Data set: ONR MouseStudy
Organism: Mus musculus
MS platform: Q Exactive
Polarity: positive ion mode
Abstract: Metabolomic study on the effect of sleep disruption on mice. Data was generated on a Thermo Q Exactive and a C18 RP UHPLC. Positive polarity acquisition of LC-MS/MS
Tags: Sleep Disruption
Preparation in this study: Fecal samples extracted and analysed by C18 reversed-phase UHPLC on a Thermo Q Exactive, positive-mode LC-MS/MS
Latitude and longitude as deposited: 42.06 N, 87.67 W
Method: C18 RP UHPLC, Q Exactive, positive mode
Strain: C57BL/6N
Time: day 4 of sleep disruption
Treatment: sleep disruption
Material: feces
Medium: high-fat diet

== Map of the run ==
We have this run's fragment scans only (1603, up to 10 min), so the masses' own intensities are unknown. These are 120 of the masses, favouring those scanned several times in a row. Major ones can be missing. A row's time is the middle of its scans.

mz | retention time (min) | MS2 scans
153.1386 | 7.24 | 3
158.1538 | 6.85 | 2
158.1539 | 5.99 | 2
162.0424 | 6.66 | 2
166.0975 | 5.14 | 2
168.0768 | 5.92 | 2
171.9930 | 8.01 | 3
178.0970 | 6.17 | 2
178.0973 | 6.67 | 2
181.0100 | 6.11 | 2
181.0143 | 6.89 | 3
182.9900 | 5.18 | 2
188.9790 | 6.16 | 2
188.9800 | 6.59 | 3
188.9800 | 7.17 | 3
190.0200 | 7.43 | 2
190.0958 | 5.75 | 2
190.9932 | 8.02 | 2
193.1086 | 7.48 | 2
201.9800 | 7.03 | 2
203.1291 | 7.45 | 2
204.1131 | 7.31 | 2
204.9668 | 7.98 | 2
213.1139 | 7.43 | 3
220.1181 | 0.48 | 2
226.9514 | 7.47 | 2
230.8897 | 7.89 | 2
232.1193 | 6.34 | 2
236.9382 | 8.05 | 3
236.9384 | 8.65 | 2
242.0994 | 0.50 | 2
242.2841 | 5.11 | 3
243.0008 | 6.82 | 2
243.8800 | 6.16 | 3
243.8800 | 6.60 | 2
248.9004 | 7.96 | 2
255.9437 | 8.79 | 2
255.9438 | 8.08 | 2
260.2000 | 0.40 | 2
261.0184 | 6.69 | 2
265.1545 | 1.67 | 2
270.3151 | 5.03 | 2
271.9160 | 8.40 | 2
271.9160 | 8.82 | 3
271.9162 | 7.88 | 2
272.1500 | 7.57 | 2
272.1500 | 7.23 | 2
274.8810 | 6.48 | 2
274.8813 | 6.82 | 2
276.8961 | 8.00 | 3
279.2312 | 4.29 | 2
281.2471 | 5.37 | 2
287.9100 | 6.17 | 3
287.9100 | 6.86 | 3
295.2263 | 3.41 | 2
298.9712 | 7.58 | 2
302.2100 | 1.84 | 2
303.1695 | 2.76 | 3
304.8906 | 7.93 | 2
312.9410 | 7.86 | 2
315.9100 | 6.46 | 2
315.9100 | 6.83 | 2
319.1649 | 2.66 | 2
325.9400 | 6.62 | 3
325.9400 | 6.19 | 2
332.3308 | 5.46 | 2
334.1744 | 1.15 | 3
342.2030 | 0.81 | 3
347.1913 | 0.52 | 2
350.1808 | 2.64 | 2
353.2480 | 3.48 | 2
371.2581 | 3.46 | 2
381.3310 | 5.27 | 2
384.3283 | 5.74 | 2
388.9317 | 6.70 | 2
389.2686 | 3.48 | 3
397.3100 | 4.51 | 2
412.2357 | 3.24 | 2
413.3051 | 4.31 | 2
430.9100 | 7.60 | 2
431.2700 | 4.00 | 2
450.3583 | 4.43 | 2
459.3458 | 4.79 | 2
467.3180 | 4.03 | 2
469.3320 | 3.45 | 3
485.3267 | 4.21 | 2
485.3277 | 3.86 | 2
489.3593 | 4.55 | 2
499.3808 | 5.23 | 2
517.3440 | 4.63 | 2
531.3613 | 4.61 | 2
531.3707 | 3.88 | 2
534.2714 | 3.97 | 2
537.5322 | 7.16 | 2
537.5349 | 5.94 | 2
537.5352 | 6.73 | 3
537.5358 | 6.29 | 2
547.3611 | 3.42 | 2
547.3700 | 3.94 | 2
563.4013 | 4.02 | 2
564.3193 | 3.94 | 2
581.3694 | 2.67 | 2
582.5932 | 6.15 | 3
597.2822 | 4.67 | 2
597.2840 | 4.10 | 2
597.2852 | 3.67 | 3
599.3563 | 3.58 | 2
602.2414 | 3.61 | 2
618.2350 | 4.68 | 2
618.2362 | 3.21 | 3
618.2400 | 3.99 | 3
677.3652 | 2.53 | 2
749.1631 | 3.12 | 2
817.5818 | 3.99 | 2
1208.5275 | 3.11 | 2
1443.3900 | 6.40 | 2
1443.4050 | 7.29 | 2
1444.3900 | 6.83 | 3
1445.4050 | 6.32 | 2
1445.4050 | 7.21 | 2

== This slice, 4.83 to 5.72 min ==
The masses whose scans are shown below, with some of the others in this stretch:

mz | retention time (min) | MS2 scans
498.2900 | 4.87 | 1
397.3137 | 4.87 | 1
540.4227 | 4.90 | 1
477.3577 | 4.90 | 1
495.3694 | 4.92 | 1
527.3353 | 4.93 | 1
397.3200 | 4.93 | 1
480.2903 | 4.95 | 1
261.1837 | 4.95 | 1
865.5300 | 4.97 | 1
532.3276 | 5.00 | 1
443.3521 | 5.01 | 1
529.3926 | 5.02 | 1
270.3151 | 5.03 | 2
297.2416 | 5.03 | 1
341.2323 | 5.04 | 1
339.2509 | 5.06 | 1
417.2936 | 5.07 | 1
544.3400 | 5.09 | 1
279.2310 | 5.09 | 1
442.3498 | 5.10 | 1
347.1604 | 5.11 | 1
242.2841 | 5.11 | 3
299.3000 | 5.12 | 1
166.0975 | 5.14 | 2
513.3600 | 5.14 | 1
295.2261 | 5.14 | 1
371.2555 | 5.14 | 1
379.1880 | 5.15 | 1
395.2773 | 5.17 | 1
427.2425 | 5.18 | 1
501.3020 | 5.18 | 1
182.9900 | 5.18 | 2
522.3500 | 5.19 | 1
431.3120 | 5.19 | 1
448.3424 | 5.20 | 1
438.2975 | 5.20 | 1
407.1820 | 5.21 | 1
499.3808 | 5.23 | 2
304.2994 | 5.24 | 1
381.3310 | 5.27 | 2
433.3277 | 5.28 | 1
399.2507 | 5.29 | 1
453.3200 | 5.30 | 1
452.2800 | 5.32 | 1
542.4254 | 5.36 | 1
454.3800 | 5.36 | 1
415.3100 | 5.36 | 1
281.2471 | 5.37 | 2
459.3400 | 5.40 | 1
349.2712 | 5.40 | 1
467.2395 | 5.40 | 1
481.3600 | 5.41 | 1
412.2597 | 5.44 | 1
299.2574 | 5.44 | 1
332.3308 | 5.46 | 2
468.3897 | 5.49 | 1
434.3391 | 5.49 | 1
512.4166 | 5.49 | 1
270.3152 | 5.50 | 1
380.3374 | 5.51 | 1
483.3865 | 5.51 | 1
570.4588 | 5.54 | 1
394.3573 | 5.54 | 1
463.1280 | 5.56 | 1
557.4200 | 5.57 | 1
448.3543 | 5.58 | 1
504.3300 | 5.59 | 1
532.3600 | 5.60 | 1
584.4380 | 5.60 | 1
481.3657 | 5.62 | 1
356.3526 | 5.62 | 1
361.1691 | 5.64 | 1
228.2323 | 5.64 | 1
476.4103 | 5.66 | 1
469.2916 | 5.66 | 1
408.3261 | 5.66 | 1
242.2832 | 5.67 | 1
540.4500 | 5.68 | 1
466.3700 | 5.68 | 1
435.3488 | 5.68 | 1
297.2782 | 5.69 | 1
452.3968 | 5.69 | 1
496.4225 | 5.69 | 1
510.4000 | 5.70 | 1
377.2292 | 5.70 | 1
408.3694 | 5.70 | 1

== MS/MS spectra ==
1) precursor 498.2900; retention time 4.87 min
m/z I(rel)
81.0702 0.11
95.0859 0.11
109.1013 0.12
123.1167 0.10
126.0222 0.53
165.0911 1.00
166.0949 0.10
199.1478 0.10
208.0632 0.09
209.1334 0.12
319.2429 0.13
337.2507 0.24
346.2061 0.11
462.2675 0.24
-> Ion C26H44NO6S+, likely [M+H]+ of C26H43NO6S; structure open. Confidence 0.82. Class: Prenol lipids.
Possible structures for C26H43NO6S [M+H]+ (probability): Cc1c(C)c2c(c(C)c1O)CCC(C)(CCCC(C)CCCC(C)C(=O)NCCS(=O)(=O)O)O2 (in silico) (15%) | not listed (85%)
Assigned peaks: 81.0702 = C6H9+ | 95.0859 = C7H11+ | 109.1013 = C8H13+ | 123.1167 = C9H15+ | 126.0222 = C2H8NO3S+ | 165.0911 = C10H13O2+ | 199.1478 = C15H19+ | 208.0632 = C7H14NO4S+ | 209.1334 = C16H17+ | 319.2429 = C24H31+ | 337.2507 = C24H33O+ | 346.2061 = C17H32NO4S+ | 462.2675 = C26H40NO4S+ (loss of 2 H2O)

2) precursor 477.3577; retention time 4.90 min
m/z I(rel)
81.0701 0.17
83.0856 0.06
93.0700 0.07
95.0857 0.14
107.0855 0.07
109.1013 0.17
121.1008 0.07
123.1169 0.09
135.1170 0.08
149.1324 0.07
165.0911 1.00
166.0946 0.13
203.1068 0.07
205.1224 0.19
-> Ion C29H49O5+, likely [M+H]+ of C29H48O5; structure open. Confidence 0.86. Class: Prenol lipids.
Assigned peaks: 81.0701 = C6H9+ | 83.0856 = C6H11+ | 93.0700 = C7H9+ | 95.0857 = C7H11+ | 107.0855 = C8H11+ | 109.1013 = C8H13+ | 121.1008 = C9H13+ | 123.1169 = C9H15+ | 135.1170 = C10H15+ | 149.1324 = C11H17+ | 165.0911 = C10H13O2+ | 203.1068 = C13H15O2+ | 205.1224 = C13H17O2+

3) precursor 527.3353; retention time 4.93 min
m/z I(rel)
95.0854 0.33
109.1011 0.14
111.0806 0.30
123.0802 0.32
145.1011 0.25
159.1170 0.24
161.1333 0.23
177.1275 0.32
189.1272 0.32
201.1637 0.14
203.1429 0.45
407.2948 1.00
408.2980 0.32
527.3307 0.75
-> Best ion formula, uncertain: C30H48NaO6+. This ion alone may not settle the call. Confidence 0.82.
Assigned peaks: 95.0854 = C7H11+ | 109.1011 = C8H13+ | 111.0806 = C7H11O+ | 123.0802 = C8H11O+ | 145.1011 = C11H13+ | 159.1170 = C12H15+ | 161.1333 = C12H17+ | 177.1275 = C12H17O+ | 189.1272 = C13H17O+ | 201.1637 = C15H21+ | 203.1429 = C14H19O+ | 527.3307 = C30H48NaO6+ (precursor)

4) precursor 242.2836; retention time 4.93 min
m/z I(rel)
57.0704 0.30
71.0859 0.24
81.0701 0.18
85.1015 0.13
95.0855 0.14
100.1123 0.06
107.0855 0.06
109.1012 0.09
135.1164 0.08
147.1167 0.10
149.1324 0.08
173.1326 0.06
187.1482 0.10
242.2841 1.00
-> Composition C16H36N+; not identified further. This scan alone may not settle the call.

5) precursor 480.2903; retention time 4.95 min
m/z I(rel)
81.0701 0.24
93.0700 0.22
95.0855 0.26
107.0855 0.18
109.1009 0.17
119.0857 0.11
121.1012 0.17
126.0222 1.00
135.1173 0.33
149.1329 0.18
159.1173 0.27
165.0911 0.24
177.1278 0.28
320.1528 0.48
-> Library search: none. Ranked ion formulas (unconfirmed): C23H47NO5PS+ 0.10. Small ions: 159.1173 C12H15+, 149.1329 C11H17+, 135.1173 C10H15+, 121.1012 C9H13+, 119.0857 C9H11+, 109.1009 C8H13+, 107.0855 C8H11+, 95.0855 C7H11+, 93.0700 C7H9+, 81.0701 C6H9+.

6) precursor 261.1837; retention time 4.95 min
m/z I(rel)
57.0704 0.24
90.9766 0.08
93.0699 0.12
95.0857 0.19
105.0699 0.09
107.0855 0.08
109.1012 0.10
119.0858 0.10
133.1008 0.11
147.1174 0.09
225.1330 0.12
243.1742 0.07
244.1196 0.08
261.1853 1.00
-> Best ion formula, uncertain: C17H25O2+. May be an in-source fragment. Confidence 0.75.
Assigned peaks: 57.0704 = C4H9+ | 93.0699 = C7H9+ | 95.0857 = C7H11+ | 105.0699 = C8H9+ | 107.0855 = C8H11+ | 109.1012 = C8H13+ | 119.0858 = C9H11+ | 133.1008 = C10H13+ | 147.1174 = C11H15+ | 243.1742 = C17H23O+ (loss of H2O) | 261.1853 = C17H25O2+ (precursor)

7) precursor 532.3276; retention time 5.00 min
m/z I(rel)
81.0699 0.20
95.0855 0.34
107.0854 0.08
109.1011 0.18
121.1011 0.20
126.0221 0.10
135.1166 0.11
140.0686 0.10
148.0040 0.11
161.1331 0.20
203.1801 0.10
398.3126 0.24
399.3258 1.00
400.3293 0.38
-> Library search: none. Formula: undetermined. Small ions: 161.1331 C12H17+, 135.1166 C10H15+, 121.1011 C9H13+, 109.1011 C8H13+, 107.0854 C8H11+, 95.0855 C7H11+, 81.0699 C6H9+.

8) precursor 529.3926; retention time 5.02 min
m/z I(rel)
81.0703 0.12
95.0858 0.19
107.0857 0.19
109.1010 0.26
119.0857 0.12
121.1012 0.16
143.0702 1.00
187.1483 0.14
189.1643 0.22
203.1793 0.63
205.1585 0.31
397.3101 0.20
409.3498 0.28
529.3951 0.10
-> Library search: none. Ranked ion formulas (unconfirmed): C30H57O5S+ 0.57. The first would be C30H56O5S as [M+H]+. If C30H57O5S+: assigned ions: 409.3498 C26H49OS+, 397.3101 C27H41O2+, 205.1585 C14H21O+, 203.1793 C15H23+, 189.1643 C14H21+, 187.1483 C14H19+, 143.0702 C7H11O3+, 121.1012 C9H13+, 119.0857 C9H11+, 109.1010 C8H13+, 107.0857 C8H11+, 95.0858 C7H11+, 81.0703 C6H9+.

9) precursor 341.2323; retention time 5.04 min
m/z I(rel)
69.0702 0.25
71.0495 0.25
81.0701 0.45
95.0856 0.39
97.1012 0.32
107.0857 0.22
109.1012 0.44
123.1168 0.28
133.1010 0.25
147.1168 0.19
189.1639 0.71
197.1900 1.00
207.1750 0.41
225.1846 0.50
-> Best ion formula, uncertain: C19H33O5+. This ion alone may not settle the call. Confidence 0.58.
Assigned peaks: 69.0702 = C5H9+ | 71.0495 = C4H7O+ | 81.0701 = C6H9+ | 95.0856 = C7H11+ | 97.1012 = C7H13+ | 107.0857 = C8H11+ | 109.1012 = C8H13+ | 123.1168 = C9H15+ | 133.1010 = C10H13+ | 147.1168 = C11H15+ | 189.1639 = C14H21+ | 197.1900 = C13H25O+ | 207.1750 = C14H23O+ | 225.1846 = C14H25O2+

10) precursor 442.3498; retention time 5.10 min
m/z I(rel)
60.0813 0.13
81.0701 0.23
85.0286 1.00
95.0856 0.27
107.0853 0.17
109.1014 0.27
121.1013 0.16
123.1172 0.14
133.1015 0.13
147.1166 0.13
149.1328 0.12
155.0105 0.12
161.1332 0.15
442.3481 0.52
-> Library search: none. Ranked ion formulas (unconfirmed): C25H48NO5+ 0.24. Small ions: 161.1332 C12H17+, 149.1328 C11H17+, 147.1166 C11H15+, 133.1015 C10H13+, 123.1172 C9H15+, 121.1013 C9H13+, 109.1014 C8H13+, 107.0853 C8H11+, 95.0856 C7H11+, 85.0286 C4H5O2+, 81.0701 C6H9+, 60.0813 C3H10N+.

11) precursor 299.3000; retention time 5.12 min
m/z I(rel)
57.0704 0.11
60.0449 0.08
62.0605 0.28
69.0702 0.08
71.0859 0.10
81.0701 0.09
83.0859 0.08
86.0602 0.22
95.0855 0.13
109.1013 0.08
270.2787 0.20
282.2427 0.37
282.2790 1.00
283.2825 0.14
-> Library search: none. Formula: undetermined. Small ions: 95.0855 C7H11+, 86.0602 C4H8NO+, 83.0859 C6H11+, 81.0701 C6H9+, 71.0859 C5H11+, 69.0702 C5H9+, 62.0605 C2H8NO+, 60.0449 C2H6NO+, 57.0704 C4H9+.

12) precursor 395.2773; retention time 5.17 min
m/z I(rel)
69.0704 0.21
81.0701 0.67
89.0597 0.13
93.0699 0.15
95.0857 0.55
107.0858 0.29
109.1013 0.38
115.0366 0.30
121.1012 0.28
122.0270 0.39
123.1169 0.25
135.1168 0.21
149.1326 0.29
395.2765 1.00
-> Ion C21H40NaO5+, likely [M+Na]+ of C21H40O5; structure open. This scan alone may not settle the call. Confidence 0.71.
Assigned peaks: 69.0704 = C5H9+ | 81.0701 = C6H9+ | 93.0699 = C7H9+ | 95.0857 = C7H11+ | 107.0858 = C8H11+ | 109.1013 = C8H13+ | 115.0366 = C3H8NaO3+ | 121.1012 = C9H13+ | 123.1169 = C9H15+ | 135.1168 = C10H15+ | 149.1326 = C11H17+ | 395.2765 = C21H40NaO5+ (precursor)

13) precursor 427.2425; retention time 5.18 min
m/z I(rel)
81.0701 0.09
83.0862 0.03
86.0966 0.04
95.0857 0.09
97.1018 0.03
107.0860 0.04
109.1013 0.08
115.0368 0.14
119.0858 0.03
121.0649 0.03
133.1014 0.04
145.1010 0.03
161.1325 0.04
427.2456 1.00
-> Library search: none. Formula: undetermined. Small ions: 161.1325 C12H17+, 145.1010 C11H13+, 133.1014 C10H13+, 119.0858 C9H11+, 109.1013 C8H13+, 107.0860 C8H11+, 97.1018 C7H13+, 95.0857 C7H11+, 86.0966 C5H12N+, 83.0862 C6H11+, 81.0701 C6H9+.

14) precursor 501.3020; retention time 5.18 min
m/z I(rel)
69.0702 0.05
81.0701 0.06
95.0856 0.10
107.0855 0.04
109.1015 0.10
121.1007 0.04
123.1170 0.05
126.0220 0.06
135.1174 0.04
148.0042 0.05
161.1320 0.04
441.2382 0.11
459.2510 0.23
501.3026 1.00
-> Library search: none. Formula: undetermined. Small ions: 161.1320 C12H17+, 135.1174 C10H15+, 123.1170 C9H15+, 121.1007 C9H13+, 109.1015 C8H13+, 107.0855 C8H11+, 95.0856 C7H11+, 81.0701 C6H9+, 69.0702 C5H9+.

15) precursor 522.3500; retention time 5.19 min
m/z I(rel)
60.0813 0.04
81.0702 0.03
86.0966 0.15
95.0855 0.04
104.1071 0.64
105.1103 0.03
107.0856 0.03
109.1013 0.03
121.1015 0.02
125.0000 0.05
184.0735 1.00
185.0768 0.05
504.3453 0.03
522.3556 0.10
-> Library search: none. Formula: undetermined. Small ions: 104.1071 C5H14NO+, 86.0966 C5H12N+.

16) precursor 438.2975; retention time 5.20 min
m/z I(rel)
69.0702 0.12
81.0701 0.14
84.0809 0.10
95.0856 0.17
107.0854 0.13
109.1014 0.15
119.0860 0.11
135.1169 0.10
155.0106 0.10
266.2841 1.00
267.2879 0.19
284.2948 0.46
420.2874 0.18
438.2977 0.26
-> Probably LPE O-16:1, C21H44NO6P, as [M+H]+. Confidence 0.89.
Assigned peaks: 69.0702 = C5H9+ | 81.0701 = C6H9+ | 84.0809 = C5H10N+ | 95.0856 = C7H11+ | 107.0854 = C8H11+ | 109.1014 = C8H13+ | 119.0860 = C9H11+ | 135.1169 = C10H15+ | 155.0106 = C3H8O5P+ | 266.2841 = C18H36N+ | 284.2948 = C18H38NO+ | 420.2874 = C21H43NO5P+ (loss of H2O) | 438.2977 = C21H45NO6P+ (precursor)

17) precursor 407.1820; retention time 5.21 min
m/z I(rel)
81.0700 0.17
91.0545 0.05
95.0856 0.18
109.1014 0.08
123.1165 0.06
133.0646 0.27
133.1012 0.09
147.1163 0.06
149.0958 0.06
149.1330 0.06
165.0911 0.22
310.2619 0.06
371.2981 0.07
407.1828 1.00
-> Best ion formula, uncertain: C20H32KO6+. Confidence 0.52.
Assigned peaks: 81.0700 = C6H9+ | 91.0545 = C7H7+ | 95.0856 = C7H11+ | 109.1014 = C8H13+ | 123.1165 = C9H15+ | 133.0646 = C9H9O+ | 133.1012 = C10H13+ | 147.1163 = C11H15+ | 149.0958 = C10H13O+ | 149.1330 = C11H17+ | 165.0911 = C10H13O2+ | 407.1828 = C20H32KO6+ (precursor)

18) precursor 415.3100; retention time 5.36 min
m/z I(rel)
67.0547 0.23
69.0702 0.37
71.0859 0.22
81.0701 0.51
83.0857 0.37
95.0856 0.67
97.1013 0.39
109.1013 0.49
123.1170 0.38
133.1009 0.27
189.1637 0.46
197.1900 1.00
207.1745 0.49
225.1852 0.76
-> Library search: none. Formula: undetermined. Small ions: 133.1009 C10H13+, 123.1170 C9H15+, 109.1013 C8H13+, 97.1013 C7H13+, 95.0856 C7H11+, 83.0857 C6H11+, 81.0701 C6H9+, 71.0859 C5H11+, 69.0702 C5H9+, 67.0547 C5H7+.

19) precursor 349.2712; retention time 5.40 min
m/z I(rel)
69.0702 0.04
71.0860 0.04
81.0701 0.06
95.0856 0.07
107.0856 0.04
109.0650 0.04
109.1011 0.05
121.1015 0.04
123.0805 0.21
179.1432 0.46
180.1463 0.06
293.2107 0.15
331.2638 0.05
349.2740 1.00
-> Best ion formula, uncertain: C22H37O3+. Confidence 0.77.
Possible structures for C22H36O3 [M+H]+ (probability): CCCC=Cc1oc(CCCCCCCCCCC(=O)O)c(C)c1C (9%) | 12,15-Epoxy-13,14-dimethyleicosa-10,12,14-trienoic acid, CCCCCc1oc(C=CCCCCCCCCC(=O)O)c(C)c1C (7%) | not listed (84%)
Assigned peaks: 69.0702 = C5H9+ | 71.0860 = C5H11+ | 81.0701 = C6H9+ | 95.0856 = C7H11+ | 107.0856 = C8H11+ | 109.0650 = C7H9O+ | 109.1011 = C8H13+ | 121.1015 = C9H13+ | 123.0805 = C8H11O+ | 179.1432 = C12H19O+ | 293.2107 = C18H29O3+ (loss of C4H8) | 331.2638 = C22H35O2+ (loss of H2O) | 349.2740 = C22H37O3+ (precursor)

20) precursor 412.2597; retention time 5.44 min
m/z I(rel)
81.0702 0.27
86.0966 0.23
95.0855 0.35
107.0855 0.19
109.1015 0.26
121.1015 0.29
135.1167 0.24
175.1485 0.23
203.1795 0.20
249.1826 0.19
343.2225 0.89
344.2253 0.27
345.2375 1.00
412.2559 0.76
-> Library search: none. Formula: undetermined. Small ions: 135.1167 C10H15+, 121.1015 C9H13+, 109.1015 C8H13+, 107.0855 C8H11+, 95.0855 C7H11+, 86.0966 C5H12N+, 81.0702 C6H9+.

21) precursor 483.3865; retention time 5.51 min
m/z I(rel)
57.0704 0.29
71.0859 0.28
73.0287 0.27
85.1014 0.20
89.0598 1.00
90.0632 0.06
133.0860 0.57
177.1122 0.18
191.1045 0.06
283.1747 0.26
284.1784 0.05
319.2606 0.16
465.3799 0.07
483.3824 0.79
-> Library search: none. Formula: undetermined. Small ions: 89.0598 C4H9O2+, 85.1014 C6H13+, 73.0287 C3H5O2+, 71.0859 C5H11+, 57.0704 C4H9+.

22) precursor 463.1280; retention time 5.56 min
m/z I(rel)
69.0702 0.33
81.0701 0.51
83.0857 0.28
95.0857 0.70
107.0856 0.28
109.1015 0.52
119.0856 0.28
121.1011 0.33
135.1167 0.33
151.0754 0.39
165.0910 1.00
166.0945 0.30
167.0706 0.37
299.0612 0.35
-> Likely siloxane background ion. Confidence 0.89.

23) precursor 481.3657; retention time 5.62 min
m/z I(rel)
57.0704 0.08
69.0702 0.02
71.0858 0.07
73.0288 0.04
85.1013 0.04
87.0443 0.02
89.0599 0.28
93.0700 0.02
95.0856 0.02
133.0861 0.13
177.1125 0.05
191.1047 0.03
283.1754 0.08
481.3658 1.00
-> Best ion formula, uncertain: C30H50NaO3+. This scan alone may not settle the call. Confidence 0.75.
Assigned peaks: 57.0704 = C4H9+ | 69.0702 = C5H9+ | 71.0858 = C5H11+ | 73.0288 = C3H5O2+ | 85.1013 = C6H13+ | 87.0443 = C4H7O2+ | 93.0700 = C7H9+ | 95.0856 = C7H11+ | 191.1047 = C10H16NaO2+ | 481.3658 = C30H50NaO3+ (precursor)

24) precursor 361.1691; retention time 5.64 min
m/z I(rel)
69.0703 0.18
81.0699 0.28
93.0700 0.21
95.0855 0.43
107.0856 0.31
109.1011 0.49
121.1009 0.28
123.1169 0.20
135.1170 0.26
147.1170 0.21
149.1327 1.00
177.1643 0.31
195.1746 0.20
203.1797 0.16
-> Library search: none. Ranked ion formulas (unconfirmed): C17H29O6S+ 0.16. Small ions: 149.1327 C11H17+, 147.1170 C11H15+, 135.1170 C10H15+, 123.1169 C9H15+, 121.1009 C9H13+, 109.1011 C8H13+, 107.0856 C8H11+, 95.0855 C7H11+, 93.0700 C7H9+, 81.0699 C6H9+, 69.0703 C5H9+.

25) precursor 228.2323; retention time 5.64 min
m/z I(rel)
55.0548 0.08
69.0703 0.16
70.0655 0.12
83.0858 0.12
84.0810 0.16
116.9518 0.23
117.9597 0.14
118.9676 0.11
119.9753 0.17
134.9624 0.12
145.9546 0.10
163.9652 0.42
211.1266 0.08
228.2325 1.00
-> Ion C14H30NO+, likely [M+H]+ of C14H29NO; structure open.

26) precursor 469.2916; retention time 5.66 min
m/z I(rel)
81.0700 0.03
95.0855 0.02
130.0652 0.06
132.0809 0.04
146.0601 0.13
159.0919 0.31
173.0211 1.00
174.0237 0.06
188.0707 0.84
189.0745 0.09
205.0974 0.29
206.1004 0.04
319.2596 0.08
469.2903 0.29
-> Composition C22H46O8P+; not identified further. This scan alone may not settle the call.

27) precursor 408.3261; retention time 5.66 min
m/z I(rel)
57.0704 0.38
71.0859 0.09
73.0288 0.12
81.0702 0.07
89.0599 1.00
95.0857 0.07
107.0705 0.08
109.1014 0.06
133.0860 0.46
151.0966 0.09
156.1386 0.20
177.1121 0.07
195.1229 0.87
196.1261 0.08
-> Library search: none. Formula: undetermined. Small ions: 109.1014 C8H13+, 107.0705 C4H11O3+, 95.0857 C7H11+, 89.0599 C4H9O2+, 81.0702 C6H9+, 73.0288 C3H5O2+, 71.0859 C5H11+, 57.0704 C4H9+.

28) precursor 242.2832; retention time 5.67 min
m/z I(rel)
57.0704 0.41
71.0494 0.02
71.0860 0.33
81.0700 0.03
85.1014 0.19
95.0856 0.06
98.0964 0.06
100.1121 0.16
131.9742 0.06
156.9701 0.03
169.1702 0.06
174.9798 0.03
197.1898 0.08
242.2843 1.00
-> Composition C16H36N+; not identified further. Confidence 0.92. Class: Organonitrogen compounds.
Assigned peaks: 57.0704 = C4H9+ | 71.0860 = C5H11+ | 85.1014 = C6H13+ | 100.1121 = C6H14N+ | 242.2843 = C16H36N+ (precursor)

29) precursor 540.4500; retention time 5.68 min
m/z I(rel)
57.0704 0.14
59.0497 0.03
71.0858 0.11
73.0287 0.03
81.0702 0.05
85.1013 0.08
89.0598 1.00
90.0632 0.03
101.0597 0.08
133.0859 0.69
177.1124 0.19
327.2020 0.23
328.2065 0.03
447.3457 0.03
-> Tentatively CCCCCCCCCCCCCCOCCOCCOCCOCCOCCOCCOCCO or a related isomer (C28H58O8, [M+NH4]+). Confidence 0.58. Class: Organooxygen compounds.
Assigned peaks: 57.0704 = C4H9+ | 71.0858 = C5H11+ | 81.0702 = C6H9+ | 85.1013 = C6H13+ | 101.0597 = C5H9O2+ | 327.2020 = C14H31O8+

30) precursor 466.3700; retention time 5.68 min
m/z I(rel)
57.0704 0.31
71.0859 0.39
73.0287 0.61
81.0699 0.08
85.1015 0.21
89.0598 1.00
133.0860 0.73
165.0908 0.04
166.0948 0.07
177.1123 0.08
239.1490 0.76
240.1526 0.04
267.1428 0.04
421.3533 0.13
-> Best ion formula, uncertain: C24H52NO7+. This scan alone may not settle the call. Confidence 0.68.
Possible structures for C24H48O7 [M+NH4]+ (probability): CCCCCCCCCCCCCC(=O)OCCOCCOCCOCCOCCO (4%) | CCCCCCCCCCCCCOCCOCCOCCOCCOCCOC=O (in silico) (4%) | CCCCCCCCCCCCOCCOCCOCCOCCOCCOC(C)=O (3%) | not listed (89%)
Assigned peaks: 57.0704 = C4H9+ | 71.0859 = C5H11+ | 73.0287 = C3H5O2+ | 81.0699 = C6H9+ | 85.1015 = C6H13+ | 165.0908 = C10H13O2+ | 239.1490 = C10H23O6+ | 267.1428 = C11H23O7+ | 421.3533 = C23H49O6+ (loss of CH3NO)

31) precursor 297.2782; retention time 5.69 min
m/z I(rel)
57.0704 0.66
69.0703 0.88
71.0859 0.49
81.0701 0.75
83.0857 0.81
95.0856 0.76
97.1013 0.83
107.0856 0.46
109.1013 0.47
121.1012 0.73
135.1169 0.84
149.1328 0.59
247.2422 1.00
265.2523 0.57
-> Tentatively the lipid FA 18:1 methyl ester (C19H36O2, [M+H]+). Confidence 0.65.
Assigned peaks: 57.0704 = C4H9+ | 69.0703 = C5H9+ | 71.0859 = C5H11+ | 81.0701 = C6H9+ | 83.0857 = C6H11+ | 95.0856 = C7H11+ | 97.1013 = C7H13+ | 107.0856 = C8H11+ | 109.1013 = C8H13+ | 121.1012 = C9H13+ | 135.1169 = C10H15+ | 149.1328 = C11H17+ | 247.2422 = C18H31+ | 265.2523 = C18H33O+ (loss of CH4O)

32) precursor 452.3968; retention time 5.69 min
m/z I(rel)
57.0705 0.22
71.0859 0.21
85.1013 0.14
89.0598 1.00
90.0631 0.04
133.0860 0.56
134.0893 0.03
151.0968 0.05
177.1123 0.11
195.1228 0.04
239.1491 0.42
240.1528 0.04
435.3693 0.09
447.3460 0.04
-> Tentatively CCCCCCCCCCCCCCOCCOCCOCCOCCOCCO or a related isomer (C24H50O6, [M+NH4]+). Confidence 0.55. Class: Organooxygen compounds.
Assigned peaks: 57.0705 = C4H9+ | 71.0859 = C5H11+ | 85.1013 = C6H13+ | 151.0968 = C6H15O4+ | 239.1491 = C10H23O6+ | 435.3693 = C24H51O6+ (loss of NH3)

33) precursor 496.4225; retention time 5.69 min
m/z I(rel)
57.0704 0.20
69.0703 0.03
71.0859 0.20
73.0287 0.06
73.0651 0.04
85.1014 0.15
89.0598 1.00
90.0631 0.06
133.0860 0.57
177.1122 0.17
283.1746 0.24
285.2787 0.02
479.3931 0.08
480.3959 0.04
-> Tentatively 3,6,9,12,15,18-Hexaoxadotriacontan-1-ol, CCCCCCCCCCCCCCOCCOCCOCCOCCOCCOCCO or a related isomer (C26H54O7, [M+NH4]+). Confidence 0.58. Class: Organooxygen compounds.
Assigned peaks: 57.0704 = C4H9+ | 71.0859 = C5H11+ | 73.0287 = C3H5O2+ | 85.1014 = C6H13+ | 283.1746 = C12H27O7+ | 479.3931 = C26H55O7+ (loss of NH3)

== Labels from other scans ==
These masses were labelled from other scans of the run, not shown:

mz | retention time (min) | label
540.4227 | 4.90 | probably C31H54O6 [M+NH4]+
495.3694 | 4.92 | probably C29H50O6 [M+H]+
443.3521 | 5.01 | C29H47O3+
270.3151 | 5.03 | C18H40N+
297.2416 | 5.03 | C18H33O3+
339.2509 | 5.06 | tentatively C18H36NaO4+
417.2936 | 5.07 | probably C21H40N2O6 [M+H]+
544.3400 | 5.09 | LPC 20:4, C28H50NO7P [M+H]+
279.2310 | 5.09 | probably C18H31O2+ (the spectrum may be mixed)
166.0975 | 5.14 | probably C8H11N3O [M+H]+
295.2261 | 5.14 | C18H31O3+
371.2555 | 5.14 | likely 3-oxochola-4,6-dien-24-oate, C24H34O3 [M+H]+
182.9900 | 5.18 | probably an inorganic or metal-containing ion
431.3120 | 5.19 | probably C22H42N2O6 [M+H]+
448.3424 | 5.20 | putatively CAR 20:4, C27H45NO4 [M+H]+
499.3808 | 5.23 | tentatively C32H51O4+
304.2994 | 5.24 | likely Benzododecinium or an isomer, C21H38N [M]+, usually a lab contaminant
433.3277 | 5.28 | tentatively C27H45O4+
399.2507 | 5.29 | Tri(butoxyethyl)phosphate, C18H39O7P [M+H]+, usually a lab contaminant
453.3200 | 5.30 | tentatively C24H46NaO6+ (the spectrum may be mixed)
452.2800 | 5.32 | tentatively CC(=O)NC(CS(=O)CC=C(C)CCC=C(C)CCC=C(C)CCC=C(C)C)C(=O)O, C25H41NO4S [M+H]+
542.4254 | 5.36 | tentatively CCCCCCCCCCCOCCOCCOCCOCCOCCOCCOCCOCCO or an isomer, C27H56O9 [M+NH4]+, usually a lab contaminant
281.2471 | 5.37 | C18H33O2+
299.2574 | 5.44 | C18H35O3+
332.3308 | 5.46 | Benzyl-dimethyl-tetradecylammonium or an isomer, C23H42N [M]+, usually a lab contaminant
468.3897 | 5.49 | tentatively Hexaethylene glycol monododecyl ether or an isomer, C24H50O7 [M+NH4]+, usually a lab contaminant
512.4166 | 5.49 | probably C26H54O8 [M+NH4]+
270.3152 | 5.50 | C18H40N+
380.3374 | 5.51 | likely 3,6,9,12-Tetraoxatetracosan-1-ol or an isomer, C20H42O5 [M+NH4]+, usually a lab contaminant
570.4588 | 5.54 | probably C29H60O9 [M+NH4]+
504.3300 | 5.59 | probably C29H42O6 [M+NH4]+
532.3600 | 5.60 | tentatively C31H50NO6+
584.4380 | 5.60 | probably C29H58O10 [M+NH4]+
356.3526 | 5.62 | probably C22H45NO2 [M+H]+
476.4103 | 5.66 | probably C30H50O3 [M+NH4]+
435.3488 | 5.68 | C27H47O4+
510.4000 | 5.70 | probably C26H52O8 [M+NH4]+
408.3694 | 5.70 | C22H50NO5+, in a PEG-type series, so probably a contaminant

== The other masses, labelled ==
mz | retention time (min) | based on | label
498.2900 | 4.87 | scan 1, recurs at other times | probably C26H43NO6S [M+H]+ (perhaps background, or a peak's tail)
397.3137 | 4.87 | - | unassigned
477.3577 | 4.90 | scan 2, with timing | probably [M+H-H2O]+ of the molecule that gives 495.3694 (C29H50O6)
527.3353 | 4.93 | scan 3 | tentatively C30H48NaO6+
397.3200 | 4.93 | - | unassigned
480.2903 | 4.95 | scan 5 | unassigned
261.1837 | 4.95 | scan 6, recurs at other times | tentatively C17H25O2+ (perhaps background, or a peak's tail)
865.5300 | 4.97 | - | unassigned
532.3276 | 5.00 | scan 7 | unassigned
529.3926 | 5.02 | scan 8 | unassigned
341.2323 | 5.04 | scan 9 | tentatively C19H33O5+
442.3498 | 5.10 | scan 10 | unassigned
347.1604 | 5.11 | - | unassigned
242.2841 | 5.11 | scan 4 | probably C16H36N+
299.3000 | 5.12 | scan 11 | unassigned
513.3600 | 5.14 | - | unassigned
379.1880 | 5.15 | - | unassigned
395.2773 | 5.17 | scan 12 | probably C21H40O5 [M+Na]+
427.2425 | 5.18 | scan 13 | unassigned
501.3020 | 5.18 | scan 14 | unassigned
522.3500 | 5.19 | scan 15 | unassigned
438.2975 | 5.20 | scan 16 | likely LPE O-16:1, C21H44NO6P [M+H]+
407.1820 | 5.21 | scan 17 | tentatively C20H32KO6+
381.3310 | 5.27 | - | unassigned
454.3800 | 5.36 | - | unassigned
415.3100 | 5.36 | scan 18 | unassigned
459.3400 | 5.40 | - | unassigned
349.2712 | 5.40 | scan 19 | tentatively C22H37O3+
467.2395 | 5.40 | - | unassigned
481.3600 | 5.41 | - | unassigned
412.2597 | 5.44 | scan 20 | unassigned
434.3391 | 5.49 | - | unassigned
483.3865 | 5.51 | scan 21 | unassigned
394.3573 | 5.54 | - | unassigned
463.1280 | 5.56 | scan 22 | probably a siloxane background ion
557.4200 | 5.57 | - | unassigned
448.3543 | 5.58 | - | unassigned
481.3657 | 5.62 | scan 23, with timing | probably [M+Na]+ of the molecule that gives 476.4103 (C30H50O3)
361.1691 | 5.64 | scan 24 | unassigned
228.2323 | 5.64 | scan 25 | probably C14H29NO [M+H]+
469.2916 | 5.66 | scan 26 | probably C22H46O8P+
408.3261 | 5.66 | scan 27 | unassigned
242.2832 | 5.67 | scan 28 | C16H36N+
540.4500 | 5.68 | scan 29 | tentatively CCCCCCCCCCCCCCOCCOCCOCCOCCOCCOCCOCCO or an isomer, C28H58O8 [M+NH4]+, usually a lab contaminant
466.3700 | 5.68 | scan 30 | tentatively C24H52NO7+
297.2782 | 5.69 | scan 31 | tentatively FA 18:1 methyl ester, C19H36O2 [M+H]+
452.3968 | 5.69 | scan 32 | tentatively CCCCCCCCCCCCCCOCCOCCOCCOCCOCCO or an isomer, C24H50O6 [M+NH4]+, usually a lab contaminant
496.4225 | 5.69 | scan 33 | tentatively 3,6,9,12,15,18-Hexaoxadotriacontan-1-ol or an isomer, C26H54O7 [M+NH4]+, usually a lab contaminant
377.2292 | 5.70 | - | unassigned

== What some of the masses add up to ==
- At 4.92 min, 2 masses probably come from one molecule, C29H50O6: 495.3694 [M+H]+ and 477.3577 [M+H-H2O]+.
- At 5.66 min, 2 masses probably come from one molecule, C30H50O3: 476.4103 [M+NH4]+ and 481.3657 [M+Na]+.